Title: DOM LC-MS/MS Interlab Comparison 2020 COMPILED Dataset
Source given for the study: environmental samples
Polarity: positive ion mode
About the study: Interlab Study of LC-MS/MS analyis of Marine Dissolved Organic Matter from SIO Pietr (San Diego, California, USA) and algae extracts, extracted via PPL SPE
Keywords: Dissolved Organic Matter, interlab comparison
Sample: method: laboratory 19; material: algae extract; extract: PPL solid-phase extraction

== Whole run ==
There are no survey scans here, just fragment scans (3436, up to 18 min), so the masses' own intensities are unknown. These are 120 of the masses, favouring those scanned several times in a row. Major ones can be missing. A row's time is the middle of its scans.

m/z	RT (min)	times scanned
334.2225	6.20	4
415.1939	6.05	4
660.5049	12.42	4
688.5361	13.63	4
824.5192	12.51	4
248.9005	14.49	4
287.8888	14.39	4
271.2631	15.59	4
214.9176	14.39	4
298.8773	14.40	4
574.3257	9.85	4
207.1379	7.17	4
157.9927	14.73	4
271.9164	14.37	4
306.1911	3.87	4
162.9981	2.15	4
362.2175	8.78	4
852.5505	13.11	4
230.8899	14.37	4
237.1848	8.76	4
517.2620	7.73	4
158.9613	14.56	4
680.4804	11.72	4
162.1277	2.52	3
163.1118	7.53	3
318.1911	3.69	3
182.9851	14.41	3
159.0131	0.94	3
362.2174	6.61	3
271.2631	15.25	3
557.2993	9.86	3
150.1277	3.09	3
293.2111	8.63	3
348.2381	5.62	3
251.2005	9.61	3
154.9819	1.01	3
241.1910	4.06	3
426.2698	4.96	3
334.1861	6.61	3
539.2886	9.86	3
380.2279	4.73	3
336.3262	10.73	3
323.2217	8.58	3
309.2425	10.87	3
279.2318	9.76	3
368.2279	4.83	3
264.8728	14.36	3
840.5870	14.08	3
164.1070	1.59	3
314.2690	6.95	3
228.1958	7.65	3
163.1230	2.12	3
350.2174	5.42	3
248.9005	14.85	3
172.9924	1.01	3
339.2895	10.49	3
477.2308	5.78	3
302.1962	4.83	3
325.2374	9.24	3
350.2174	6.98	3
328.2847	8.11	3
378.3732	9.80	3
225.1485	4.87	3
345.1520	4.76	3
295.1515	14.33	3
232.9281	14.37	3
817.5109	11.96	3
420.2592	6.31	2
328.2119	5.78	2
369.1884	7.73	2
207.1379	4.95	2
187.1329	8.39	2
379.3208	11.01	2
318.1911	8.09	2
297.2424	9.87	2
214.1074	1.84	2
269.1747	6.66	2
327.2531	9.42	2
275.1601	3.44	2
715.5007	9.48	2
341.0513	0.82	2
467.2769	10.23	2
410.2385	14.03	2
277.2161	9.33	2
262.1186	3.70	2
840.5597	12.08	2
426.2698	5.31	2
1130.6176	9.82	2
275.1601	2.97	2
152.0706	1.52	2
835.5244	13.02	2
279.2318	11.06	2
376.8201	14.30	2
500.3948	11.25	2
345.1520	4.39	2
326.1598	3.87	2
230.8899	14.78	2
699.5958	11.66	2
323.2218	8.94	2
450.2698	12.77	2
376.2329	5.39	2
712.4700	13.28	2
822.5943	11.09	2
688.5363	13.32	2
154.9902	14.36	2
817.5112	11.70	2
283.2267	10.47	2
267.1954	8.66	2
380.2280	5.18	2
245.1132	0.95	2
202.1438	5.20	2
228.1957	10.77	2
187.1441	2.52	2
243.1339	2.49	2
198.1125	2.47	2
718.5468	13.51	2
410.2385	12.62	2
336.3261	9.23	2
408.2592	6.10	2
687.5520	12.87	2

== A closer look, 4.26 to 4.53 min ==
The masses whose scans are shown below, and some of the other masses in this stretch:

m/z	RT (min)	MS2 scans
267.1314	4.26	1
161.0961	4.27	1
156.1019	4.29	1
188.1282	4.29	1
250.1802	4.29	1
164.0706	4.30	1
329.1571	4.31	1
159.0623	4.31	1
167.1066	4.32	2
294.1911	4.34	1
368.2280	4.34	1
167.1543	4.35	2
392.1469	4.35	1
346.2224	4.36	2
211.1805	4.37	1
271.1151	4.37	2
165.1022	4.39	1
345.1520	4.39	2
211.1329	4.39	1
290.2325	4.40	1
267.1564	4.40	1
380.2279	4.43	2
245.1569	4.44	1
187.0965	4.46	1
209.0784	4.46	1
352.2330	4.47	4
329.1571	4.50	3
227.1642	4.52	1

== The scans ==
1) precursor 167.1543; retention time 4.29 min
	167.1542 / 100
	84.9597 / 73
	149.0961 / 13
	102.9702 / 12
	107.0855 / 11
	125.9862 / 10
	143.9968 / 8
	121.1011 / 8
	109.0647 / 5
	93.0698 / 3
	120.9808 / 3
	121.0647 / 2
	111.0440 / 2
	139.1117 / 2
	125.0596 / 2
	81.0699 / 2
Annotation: Ion formula probably C10H19N2+. Another ion of the same compound would help confirm this.

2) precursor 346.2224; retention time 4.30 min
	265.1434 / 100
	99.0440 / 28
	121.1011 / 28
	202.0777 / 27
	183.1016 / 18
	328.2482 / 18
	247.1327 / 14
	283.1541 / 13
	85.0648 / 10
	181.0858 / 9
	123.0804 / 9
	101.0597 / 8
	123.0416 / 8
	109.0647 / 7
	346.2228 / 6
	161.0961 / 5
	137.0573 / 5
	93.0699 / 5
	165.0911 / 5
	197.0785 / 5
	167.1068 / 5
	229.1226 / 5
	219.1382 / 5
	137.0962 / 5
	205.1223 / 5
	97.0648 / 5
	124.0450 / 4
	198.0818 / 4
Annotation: Likely formula C17H28O6 ([M+NH4]+, ion C17H32NO6+). Confidence 0.84.
Peaks:
  m/z 85.0648 C5H9O+
  m/z 93.0699 C7H9+
  m/z 97.0648 C6H9O+
  m/z 99.0440 C5H7O2+
  m/z 101.0597 C5H9O2+
  m/z 109.0647 C7H9O+
  m/z 161.0961 C11H13O+
  m/z 165.0911 C10H13O2+
  m/z 167.1068 C10H15O2+
  m/z 181.0858 C10H13O3+
  m/z 183.1016 C10H15O3+
  m/z 219.1382 C14H19O2+
  m/z 229.1226 C15H17O2+
  m/z 247.1327 C15H19O3+
  m/z 265.1434 C15H21O4+
  m/z 283.1541 C15H23O5+
  m/z 346.2228 precursor

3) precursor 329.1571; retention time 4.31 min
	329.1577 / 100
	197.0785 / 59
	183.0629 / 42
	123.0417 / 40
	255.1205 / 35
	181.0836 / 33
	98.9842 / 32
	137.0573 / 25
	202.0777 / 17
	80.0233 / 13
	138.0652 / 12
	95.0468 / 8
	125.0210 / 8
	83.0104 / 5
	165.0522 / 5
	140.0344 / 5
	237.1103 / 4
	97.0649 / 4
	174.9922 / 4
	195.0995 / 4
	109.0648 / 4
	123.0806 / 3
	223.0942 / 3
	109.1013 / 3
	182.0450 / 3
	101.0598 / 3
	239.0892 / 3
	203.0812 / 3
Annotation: Likely formula C14H26O7 ([M+Na]+, ion C14H26NaO7+). Confidence 0.79.
Peaks:
  m/z 83.0104 C2H4NaO2+
  m/z 95.0468 C4H8NaO+
  m/z 97.0649 C6H9O+
  m/z 101.0598 C5H9O2+
  m/z 109.0648 C7H9O+
  m/z 109.1013 C8H13+
  m/z 123.0417 C5H8NaO2+
  m/z 125.0210 C4H6NaO3+
  m/z 137.0573 C6H10NaO2+
  m/z 165.0522 C7H10NaO3+
  m/z 181.0836 C8H14NaO3+
  m/z 183.0629 C7H12NaO4+
  m/z 195.0995 C9H16NaO3+
  m/z 197.0785 C8H14NaO4+
  m/z 223.0942 C10H16NaO4+
  m/z 237.1103 C11H18NaO4+ (loss of C3H8O3)
  m/z 239.0892 C10H16NaO5+ (loss of C4H10O2)
  m/z 255.1205 C11H20NaO5+ (loss of C3H6O2)
  m/z 329.1577 precursor

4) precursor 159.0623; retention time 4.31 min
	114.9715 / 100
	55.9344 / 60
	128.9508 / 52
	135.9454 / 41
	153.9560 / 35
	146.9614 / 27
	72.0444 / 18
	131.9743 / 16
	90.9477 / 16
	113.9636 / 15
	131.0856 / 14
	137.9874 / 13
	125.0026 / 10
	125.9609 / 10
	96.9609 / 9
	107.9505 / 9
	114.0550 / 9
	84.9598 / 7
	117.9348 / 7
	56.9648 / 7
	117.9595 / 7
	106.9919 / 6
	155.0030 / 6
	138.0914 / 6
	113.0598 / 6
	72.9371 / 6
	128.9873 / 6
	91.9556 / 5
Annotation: By mass alone: 114.0550 C5H8NO2+.

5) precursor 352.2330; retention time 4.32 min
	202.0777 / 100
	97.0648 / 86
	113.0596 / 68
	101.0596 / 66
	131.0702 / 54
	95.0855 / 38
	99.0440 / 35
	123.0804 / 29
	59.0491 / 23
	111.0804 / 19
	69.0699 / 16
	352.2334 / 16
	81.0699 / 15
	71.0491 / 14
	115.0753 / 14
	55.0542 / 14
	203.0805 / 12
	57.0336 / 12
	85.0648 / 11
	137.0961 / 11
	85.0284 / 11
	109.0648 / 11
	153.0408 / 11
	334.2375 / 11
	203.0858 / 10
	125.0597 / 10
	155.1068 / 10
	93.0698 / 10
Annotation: Likely formula C16H30O7 ([M+NH4]+, ion C16H34NO7+). Confidence 0.93.
Peaks:
  m/z 55.0542 C4H7+
  m/z 57.0336 C3H5O+
  m/z 59.0491 C3H7O+
  m/z 69.0699 C5H9+
  m/z 71.0491 C4H7O+
  m/z 81.0699 C6H9+
  m/z 85.0284 C4H5O2+
  m/z 85.0648 C5H9O+
  m/z 93.0698 C7H9+
  m/z 95.0855 C7H11+
  m/z 97.0648 C6H9O+
  m/z 99.0440 C5H7O2+
  m/z 101.0596 C5H9O2+
  m/z 109.0648 C7H9O+
  m/z 111.0804 C7H11O+
  m/z 113.0596 C6H9O2+
  m/z 115.0753 C6H11O2+
  m/z 125.0597 C7H9O2+
  m/z 131.0702 C6H11O3+
  m/z 155.1068 C9H15O2+
  m/z 352.2334 precursor

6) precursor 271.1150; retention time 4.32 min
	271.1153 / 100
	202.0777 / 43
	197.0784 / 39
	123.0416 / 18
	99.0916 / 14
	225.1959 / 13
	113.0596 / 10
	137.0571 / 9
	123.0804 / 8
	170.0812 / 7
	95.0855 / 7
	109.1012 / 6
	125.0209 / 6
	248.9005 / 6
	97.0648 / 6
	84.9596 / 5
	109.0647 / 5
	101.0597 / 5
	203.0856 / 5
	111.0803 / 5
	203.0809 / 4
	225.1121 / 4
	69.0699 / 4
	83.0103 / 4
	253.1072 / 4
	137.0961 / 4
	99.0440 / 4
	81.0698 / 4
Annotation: Likely formula C11H20O6 ([M+Na]+, ion C11H20NaO6+). Confidence 0.84.
Peaks:
  m/z 69.0699 C5H9+
  m/z 81.0698 C6H9+
  m/z 83.0103 C2H4NaO2+
  m/z 95.0855 C7H11+
  m/z 97.0648 C6H9O+
  m/z 99.0440 C5H7O2+
  m/z 101.0597 C5H9O2+
  m/z 109.0647 C7H9O+
  m/z 109.1012 C8H13+
  m/z 111.0803 C7H11O+
  m/z 113.0596 C6H9O2+
  m/z 123.0416 C5H8NaO2+
  m/z 125.0209 C4H6NaO3+
  m/z 137.0571 C6H10NaO2+
  m/z 197.0784 C8H14NaO4+ (loss of C3H6O2)
  m/z 271.1153 precursor

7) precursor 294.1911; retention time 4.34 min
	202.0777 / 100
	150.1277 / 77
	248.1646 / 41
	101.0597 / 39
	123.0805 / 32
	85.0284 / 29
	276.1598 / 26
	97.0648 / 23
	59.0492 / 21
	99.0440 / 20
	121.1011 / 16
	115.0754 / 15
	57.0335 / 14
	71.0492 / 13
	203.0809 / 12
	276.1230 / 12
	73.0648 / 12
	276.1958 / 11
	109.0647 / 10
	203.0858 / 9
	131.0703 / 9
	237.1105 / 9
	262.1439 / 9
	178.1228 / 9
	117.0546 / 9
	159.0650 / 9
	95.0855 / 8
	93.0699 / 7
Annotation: Ion formula probably C13H28NO6+. A better scan would help confirm this. Confidence 0.85.
Peaks:
  m/z 57.0335 C3H5O+
  m/z 59.0492 C3H7O+
  m/z 71.0492 C4H7O+
  m/z 73.0648 C4H9O+
  m/z 85.0284 C4H5O2+
  m/z 93.0699 C7H9+
  m/z 95.0855 C7H11+
  m/z 97.0648 C6H9O+
  m/z 99.0440 C5H7O2+
  m/z 101.0597 C5H9O2+
  m/z 109.0647 C7H9O+
  m/z 115.0754 C6H11O2+
  m/z 117.0546 C5H9O3+
  m/z 131.0703 C6H11O3+
  m/z 150.1277 C10H16N+
  m/z 159.0650 C7H11O4+
  m/z 178.1228 C11H16NO+

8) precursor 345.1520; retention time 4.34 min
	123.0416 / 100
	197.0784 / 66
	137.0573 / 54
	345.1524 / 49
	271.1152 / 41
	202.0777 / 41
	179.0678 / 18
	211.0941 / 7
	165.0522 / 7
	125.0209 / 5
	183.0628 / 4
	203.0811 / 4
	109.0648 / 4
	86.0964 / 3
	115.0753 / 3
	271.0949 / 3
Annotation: Likely formula C14H26O8 ([M+Na]+, ion C14H26NaO8+). Confidence 0.76.
Peaks:
  m/z 123.0416 C5H8NaO2+
  m/z 125.0209 C4H6NaO3+
  m/z 137.0573 C6H10NaO2+
  m/z 165.0522 C7H10NaO3+
  m/z 179.0678 C8H12NaO3+
  m/z 183.0628 C7H12NaO4+
  m/z 197.0784 C8H14NaO4+
  m/z 211.0941 C9H16NaO4+
  m/z 271.1152 C11H20NaO6+ (loss of C3H6O2)
  m/z 345.1524 precursor

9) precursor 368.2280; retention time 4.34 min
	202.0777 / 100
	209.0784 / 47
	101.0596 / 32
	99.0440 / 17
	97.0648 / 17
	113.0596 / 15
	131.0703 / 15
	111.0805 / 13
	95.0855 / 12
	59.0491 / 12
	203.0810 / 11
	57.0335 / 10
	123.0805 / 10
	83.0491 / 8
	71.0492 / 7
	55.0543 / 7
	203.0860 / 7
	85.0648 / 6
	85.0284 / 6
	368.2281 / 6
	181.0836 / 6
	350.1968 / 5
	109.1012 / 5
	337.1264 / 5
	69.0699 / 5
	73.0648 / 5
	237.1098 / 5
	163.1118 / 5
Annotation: Likely formula C16H30O8 ([M+NH4]+, ion C16H34NO8+).

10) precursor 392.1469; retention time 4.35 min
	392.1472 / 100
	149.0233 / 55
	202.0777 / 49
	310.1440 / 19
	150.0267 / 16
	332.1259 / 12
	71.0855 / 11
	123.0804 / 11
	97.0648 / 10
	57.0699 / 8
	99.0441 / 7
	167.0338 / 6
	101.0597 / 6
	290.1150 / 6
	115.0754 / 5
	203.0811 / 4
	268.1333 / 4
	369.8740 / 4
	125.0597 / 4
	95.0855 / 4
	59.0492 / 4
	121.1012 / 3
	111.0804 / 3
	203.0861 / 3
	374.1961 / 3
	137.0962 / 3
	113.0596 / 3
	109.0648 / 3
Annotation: [M+Na]+ of C21H23NO5; best candidate, uncertain: Diacetylmorphine (Heroin), CC(=O)Oc1ccc2c3c1OC1C(OC(C)=O)C=CC4C(C2)N(C)CCC341. A better scan would help confirm this. Confidence 0.69.
Ranked candidates for C21H23NO5 [M+Na]+:
  0.69 Diacetylmorphine (Heroin), CC(=O)Oc1ccc2c3c1OC1C(OC(C)=O)C=CC4C(C2)N(C)CCC341
  0.05 CC(=O)OC12CCC(=O)C3Oc4c(C)ccc5c4C31CCN(C(C)=O)C2C5
  0.03 COc1ccc2c3c1OC1C(OC(C)=O)=CCC4C(C2)N(C(C)=O)CCC314
  0.23 something else
Peaks:
  m/z 57.0699 C4H9+
  m/z 59.0492 C3H7O+
  m/z 71.0855 C5H11+
  m/z 95.0855 C7H11+
  m/z 97.0648 C6H9O+
  m/z 99.0441 C5H7O2+
  m/z 101.0597 C5H9O2+
  m/z 109.0648 C7H9O+
  m/z 111.0804 C7H11O+
  m/z 113.0596 C6H9O2+
  m/z 115.0754 C6H11O2+
  m/z 125.0597 C7H9O2+
  m/z 149.0233 C8H5O3+
  m/z 167.0338 C8H7O4+
  m/z 203.0861 C16H11+
  m/z 268.1333 C17H18NO2+
  m/z 290.1150 C17H17NNaO2+
  m/z 310.1440 C19H20NO3+ (loss of C2H3NaO2)
  m/z 332.1259 C19H19NNaO3+ (loss of C2H4O2)
  m/z 392.1472 precursor

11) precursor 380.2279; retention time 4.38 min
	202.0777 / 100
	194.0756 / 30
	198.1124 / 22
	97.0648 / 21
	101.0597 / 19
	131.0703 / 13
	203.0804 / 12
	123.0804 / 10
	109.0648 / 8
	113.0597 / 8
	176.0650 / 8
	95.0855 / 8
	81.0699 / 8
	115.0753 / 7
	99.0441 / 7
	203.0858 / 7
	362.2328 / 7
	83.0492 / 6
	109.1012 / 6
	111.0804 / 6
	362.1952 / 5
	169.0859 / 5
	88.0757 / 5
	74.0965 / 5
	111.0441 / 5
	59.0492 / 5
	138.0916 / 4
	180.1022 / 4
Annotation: The ion is C17H34NO8+.

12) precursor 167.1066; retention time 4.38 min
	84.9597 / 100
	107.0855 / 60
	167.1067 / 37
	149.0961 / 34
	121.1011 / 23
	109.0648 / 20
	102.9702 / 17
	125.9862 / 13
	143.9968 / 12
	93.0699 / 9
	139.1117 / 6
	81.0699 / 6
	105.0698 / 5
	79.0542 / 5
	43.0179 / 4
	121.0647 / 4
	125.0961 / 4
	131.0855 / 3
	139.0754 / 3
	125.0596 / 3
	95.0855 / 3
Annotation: The ion is C10H15O2+.

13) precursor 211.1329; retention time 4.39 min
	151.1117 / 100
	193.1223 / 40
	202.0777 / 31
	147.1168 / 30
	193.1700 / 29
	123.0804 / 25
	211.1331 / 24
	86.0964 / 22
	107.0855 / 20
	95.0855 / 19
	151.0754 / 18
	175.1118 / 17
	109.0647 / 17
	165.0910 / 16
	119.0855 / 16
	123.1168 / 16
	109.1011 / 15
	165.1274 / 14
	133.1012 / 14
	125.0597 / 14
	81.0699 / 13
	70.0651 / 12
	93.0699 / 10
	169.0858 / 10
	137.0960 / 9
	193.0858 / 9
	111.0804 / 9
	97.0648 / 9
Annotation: Losses from the precursor: H2O to 193.1223, 2 H2O to 175.1118, C2H4O2 to 151.1117, CH2O2 + H2O to 147.1168. By mass alone: 169.0858 C9H13O3+, 165.1274 C11H17O+, 165.0910 C10H13O2+, 151.1117 C10H15O+, 151.0754 C9H11O2+, 147.1168 C11H15+, 133.1012 C10H13+, 125.0597 C7H9O2+, 119.0855 C9H11+, 111.0804 C7H11O+, 109.1011 C8H13+, 109.0647 C7H9O+, 107.0855 C8H11+, 97.0648 C6H9O+, 95.0855 C7H11+, 93.0699 C7H9+, 86.0964 C5H12N+, 81.0699 C6H9+.

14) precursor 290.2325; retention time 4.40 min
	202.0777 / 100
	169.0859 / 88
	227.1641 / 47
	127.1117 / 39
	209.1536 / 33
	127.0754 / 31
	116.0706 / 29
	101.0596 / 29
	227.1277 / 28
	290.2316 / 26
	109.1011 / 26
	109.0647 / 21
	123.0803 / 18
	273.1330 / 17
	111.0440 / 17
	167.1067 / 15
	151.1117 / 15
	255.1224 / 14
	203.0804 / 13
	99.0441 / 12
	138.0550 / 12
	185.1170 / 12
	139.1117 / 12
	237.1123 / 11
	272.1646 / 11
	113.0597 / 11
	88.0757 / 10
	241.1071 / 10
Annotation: Ion formula probably C15H32NO4+. A better scan would help confirm this. Confidence 0.81.
Peaks:
  m/z 99.0441 C5H7O2+
  m/z 101.0596 C5H9O2+
  m/z 109.0647 C7H9O+
  m/z 109.1011 C8H13+
  m/z 111.0440 C6H7O2+
  m/z 113.0597 C6H9O2+
  m/z 127.0754 C7H11O2+
  m/z 127.1117 C8H15O+
  m/z 139.1117 C9H15O+
  m/z 151.1117 C10H15O+
  m/z 209.1536 C13H21O2+
  m/z 227.1641 C13H23O3+
  m/z 290.2316 precursor

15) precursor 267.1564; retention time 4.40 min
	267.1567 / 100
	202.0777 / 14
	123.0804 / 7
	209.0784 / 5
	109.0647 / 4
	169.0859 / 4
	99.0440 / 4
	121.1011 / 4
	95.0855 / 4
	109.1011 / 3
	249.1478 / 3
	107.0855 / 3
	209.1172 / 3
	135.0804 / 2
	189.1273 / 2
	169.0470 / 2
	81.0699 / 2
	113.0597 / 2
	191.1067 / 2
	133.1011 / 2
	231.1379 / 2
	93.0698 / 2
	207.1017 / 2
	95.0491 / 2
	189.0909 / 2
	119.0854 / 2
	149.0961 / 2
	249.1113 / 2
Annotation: Ion formula probably C13H24NaO4+. Another ion of the same compound would help confirm this. Confidence 0.71.
Peaks:
  m/z 81.0699 C6H9+
  m/z 93.0698 C7H9+
  m/z 95.0491 C6H7O+
  m/z 95.0855 C7H11+
  m/z 99.0440 C5H7O2+
  m/z 107.0855 C8H11+
  m/z 109.0647 C7H9O+
  m/z 109.1011 C8H13+
  m/z 113.0597 C6H9O2+
  m/z 119.0854 C9H11+
  m/z 133.1011 C10H13+
  m/z 135.0804 C9H11O+
  m/z 149.0961 C10H13O+
  m/z 169.0470 C6H10NaO4+ (loss of C7H14)
  m/z 169.0859 C9H13O3+
  m/z 189.1273 C13H17O+
  m/z 209.0784 C9H14NaO4+ (loss of C4H10)
  m/z 267.1567 precursor

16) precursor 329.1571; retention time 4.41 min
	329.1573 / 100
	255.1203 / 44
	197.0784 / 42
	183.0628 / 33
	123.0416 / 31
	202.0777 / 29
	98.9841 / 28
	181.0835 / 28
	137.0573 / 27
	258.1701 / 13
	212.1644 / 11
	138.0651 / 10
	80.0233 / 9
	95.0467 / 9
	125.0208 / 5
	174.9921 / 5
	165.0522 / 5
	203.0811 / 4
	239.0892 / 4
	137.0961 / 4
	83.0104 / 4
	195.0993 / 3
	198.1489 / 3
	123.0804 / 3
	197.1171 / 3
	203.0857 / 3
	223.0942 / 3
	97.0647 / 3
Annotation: Likely formula C14H26O7 ([M+Na]+, ion C14H26NaO7+). Confidence 0.77.
Peaks:
  m/z 83.0104 C2H4NaO2+
  m/z 95.0467 C4H8NaO+
  m/z 97.0647 C6H9O+
  m/z 123.0416 C5H8NaO2+
  m/z 125.0208 C4H6NaO3+
  m/z 137.0573 C6H10NaO2+
  m/z 165.0522 C7H10NaO3+
  m/z 181.0835 C8H14NaO3+
  m/z 183.0628 C7H12NaO4+
  m/z 195.0993 C9H16NaO3+
  m/z 197.0784 C8H14NaO4+
  m/z 197.1171 C11H17O3+
  m/z 223.0942 C10H16NaO4+
  m/z 239.0892 C10H16NaO5+ (loss of C4H10O2)
  m/z 255.1203 C11H20NaO5+ (loss of C3H6O2)
  m/z 329.1573 precursor

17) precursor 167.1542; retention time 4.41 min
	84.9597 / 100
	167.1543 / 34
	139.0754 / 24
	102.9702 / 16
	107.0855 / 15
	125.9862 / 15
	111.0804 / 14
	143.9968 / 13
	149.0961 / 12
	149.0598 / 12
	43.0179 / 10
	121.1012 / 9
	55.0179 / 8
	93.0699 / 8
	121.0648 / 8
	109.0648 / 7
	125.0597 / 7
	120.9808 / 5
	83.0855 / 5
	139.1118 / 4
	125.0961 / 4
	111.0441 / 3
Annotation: Ion formula probably C10H19N2+. Another ion of the same compound would help confirm this. Some main peaks are unassigned, so the spectrum may be mixed.

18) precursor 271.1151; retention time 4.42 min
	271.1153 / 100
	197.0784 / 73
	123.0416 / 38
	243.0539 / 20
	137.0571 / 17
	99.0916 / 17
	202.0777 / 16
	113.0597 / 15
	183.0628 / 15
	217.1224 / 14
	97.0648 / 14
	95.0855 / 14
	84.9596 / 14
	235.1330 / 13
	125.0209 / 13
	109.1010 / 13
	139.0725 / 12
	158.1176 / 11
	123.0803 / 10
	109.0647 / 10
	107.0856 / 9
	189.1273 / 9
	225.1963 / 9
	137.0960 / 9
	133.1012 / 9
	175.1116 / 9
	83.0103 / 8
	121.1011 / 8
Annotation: Losses from the precursor: C5H8O4 to 139.0725. By mass alone: 133.1012 C10H13+, 113.0597 C6H9O2+, 109.1010 C8H13+, 109.0647 C7H9O+, 107.0856 C8H11+, 99.0916 C5H11N2+, 97.0648 C6H9O+, 95.0855 C7H11+. Candidate ion formulas, none certain: C9H15N6O4+ 0.14.

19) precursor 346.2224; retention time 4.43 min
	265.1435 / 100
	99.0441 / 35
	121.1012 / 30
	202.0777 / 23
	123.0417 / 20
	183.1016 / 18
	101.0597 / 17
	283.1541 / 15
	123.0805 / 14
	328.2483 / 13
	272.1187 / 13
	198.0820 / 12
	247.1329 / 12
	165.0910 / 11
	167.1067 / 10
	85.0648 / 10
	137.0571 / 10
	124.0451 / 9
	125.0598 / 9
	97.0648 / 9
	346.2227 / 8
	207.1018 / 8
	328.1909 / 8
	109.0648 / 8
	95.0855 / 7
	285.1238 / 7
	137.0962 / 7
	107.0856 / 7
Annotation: Likely formula C17H28O6 ([M+NH4]+, ion C17H32NO6+). Confidence 0.84.
Peaks:
  m/z 85.0648 C5H9O+
  m/z 95.0855 C7H11+
  m/z 97.0648 C6H9O+
  m/z 99.0441 C5H7O2+
  m/z 101.0597 C5H9O2+
  m/z 107.0856 C8H11+
  m/z 109.0648 C7H9O+
  m/z 125.0598 C7H9O2+
  m/z 165.0910 C10H13O2+
  m/z 167.1067 C10H15O2+
  m/z 183.1016 C10H15O3+
  m/z 247.1329 C15H19O3+
  m/z 265.1435 C15H21O4+
  m/z 283.1541 C15H23O5+
  m/z 346.2227 precursor

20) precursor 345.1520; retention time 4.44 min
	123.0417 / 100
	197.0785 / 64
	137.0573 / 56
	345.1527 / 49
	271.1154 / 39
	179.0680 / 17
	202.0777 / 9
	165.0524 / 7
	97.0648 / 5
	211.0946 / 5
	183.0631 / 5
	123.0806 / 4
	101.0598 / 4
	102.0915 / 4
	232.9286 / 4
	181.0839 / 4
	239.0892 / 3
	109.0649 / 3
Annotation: Likely formula C14H26O8 ([M+Na]+, ion C14H26NaO8+). Confidence 0.76.
Peaks:
  m/z 97.0648 C6H9O+
  m/z 101.0598 C5H9O2+
  m/z 123.0417 C5H8NaO2+
  m/z 137.0573 C6H10NaO2+
  m/z 165.0524 C7H10NaO3+
  m/z 179.0680 C8H12NaO3+
  m/z 183.0631 C7H12NaO4+
  m/z 197.0785 C8H14NaO4+
  m/z 211.0946 C9H16NaO4+
  m/z 271.1154 C11H20NaO6+ (loss of C3H6O2)
  m/z 345.1527 precursor

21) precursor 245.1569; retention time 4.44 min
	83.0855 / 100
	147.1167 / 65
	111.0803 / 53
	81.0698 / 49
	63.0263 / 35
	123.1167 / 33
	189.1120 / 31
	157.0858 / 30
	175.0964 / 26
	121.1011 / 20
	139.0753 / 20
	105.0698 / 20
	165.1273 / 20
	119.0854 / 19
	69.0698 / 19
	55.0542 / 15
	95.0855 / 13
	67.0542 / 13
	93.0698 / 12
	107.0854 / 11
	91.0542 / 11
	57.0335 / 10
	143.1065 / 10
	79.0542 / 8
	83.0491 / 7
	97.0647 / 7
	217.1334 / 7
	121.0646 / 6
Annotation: Candidate ion formulas, none certain: C13H25O2S+ 0.53. If C13H25O2S+: peaks explained: 165.1273 C11H17O+, 147.1167 C11H15+, 143.1065 C8H15O2+, 139.0753 C8H11O2+, 121.0646 C8H9O+, 119.0854 C9H11+, 111.0803 C7H11O+, 107.0854 C8H11+, 105.0698 C8H9+, 97.0647 C6H9O+, 95.0855 C7H11+, 93.0698 C7H9+, 91.0542 C7H7+, 83.0855 C6H11+, 83.0491 C5H7O+, 81.0698 C6H9+, 79.0542 C6H7+, 69.0698 C5H9+, 67.0542 C5H7+, 63.0263 C2H7S+, 57.0335 C3H5O+, 55.0542 C4H7+.

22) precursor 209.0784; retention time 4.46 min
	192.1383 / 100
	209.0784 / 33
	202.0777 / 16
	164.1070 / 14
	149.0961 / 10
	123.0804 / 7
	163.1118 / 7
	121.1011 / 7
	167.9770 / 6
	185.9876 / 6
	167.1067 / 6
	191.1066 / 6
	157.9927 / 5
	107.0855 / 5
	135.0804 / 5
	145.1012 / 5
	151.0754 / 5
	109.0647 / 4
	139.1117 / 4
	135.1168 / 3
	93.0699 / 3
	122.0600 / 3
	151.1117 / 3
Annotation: The ion is C9H14NaO4+. Another ion of the same compound would help confirm this. Some main peaks are unassigned, so the spectrum may be mixed.

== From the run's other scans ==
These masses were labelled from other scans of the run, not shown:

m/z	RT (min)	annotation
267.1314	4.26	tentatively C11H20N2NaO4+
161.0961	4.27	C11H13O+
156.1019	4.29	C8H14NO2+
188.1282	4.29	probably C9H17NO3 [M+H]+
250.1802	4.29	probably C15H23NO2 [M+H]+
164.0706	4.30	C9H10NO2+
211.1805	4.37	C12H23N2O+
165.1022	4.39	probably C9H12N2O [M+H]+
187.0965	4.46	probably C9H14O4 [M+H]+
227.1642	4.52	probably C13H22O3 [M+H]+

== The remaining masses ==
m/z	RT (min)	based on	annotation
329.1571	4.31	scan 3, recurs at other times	probably C14H26O7 [M+Na]+ (perhaps background, or a peak's tail)
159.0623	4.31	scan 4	unknown
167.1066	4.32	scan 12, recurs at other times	probably C10H15O2+ (perhaps background, or a peak's tail)
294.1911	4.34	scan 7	tentatively C13H28NO6+
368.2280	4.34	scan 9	probably C16H30O8 [M+NH4]+
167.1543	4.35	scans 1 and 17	tentatively C10H19N2+
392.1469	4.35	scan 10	tentatively Diacetylmorphine (Heroin), C21H23NO5 [M+Na]+
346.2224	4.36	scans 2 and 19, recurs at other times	probably C17H28O6 [M+NH4]+ (perhaps background, or a peak's tail)
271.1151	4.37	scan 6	probably C11H20O6 [M+Na]+
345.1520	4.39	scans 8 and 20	probably C14H26O8 [M+Na]+
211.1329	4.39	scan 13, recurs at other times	unknown (perhaps background, or a peak's tail)
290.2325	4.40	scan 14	tentatively C15H32NO4+
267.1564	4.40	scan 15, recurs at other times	tentatively C13H24NaO4+ (perhaps background, or a peak's tail)
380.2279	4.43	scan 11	probably C17H34NO8+
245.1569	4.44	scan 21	unknown
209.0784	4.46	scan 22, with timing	probably [M+Na]+ of the molecule that gives 187.0965 (C9H14O4)
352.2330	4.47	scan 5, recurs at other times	probably C16H30O7 [M+NH4]+ (perhaps background, or a peak's tail)
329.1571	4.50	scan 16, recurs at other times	probably C14H26O7 [M+Na]+ (perhaps background, or a peak's tail)

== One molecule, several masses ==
- At 4.46 min, 2 masses probably come from one molecule, C9H14O4: 187.0965 [M+H]+ and 209.0784 [M+Na]+.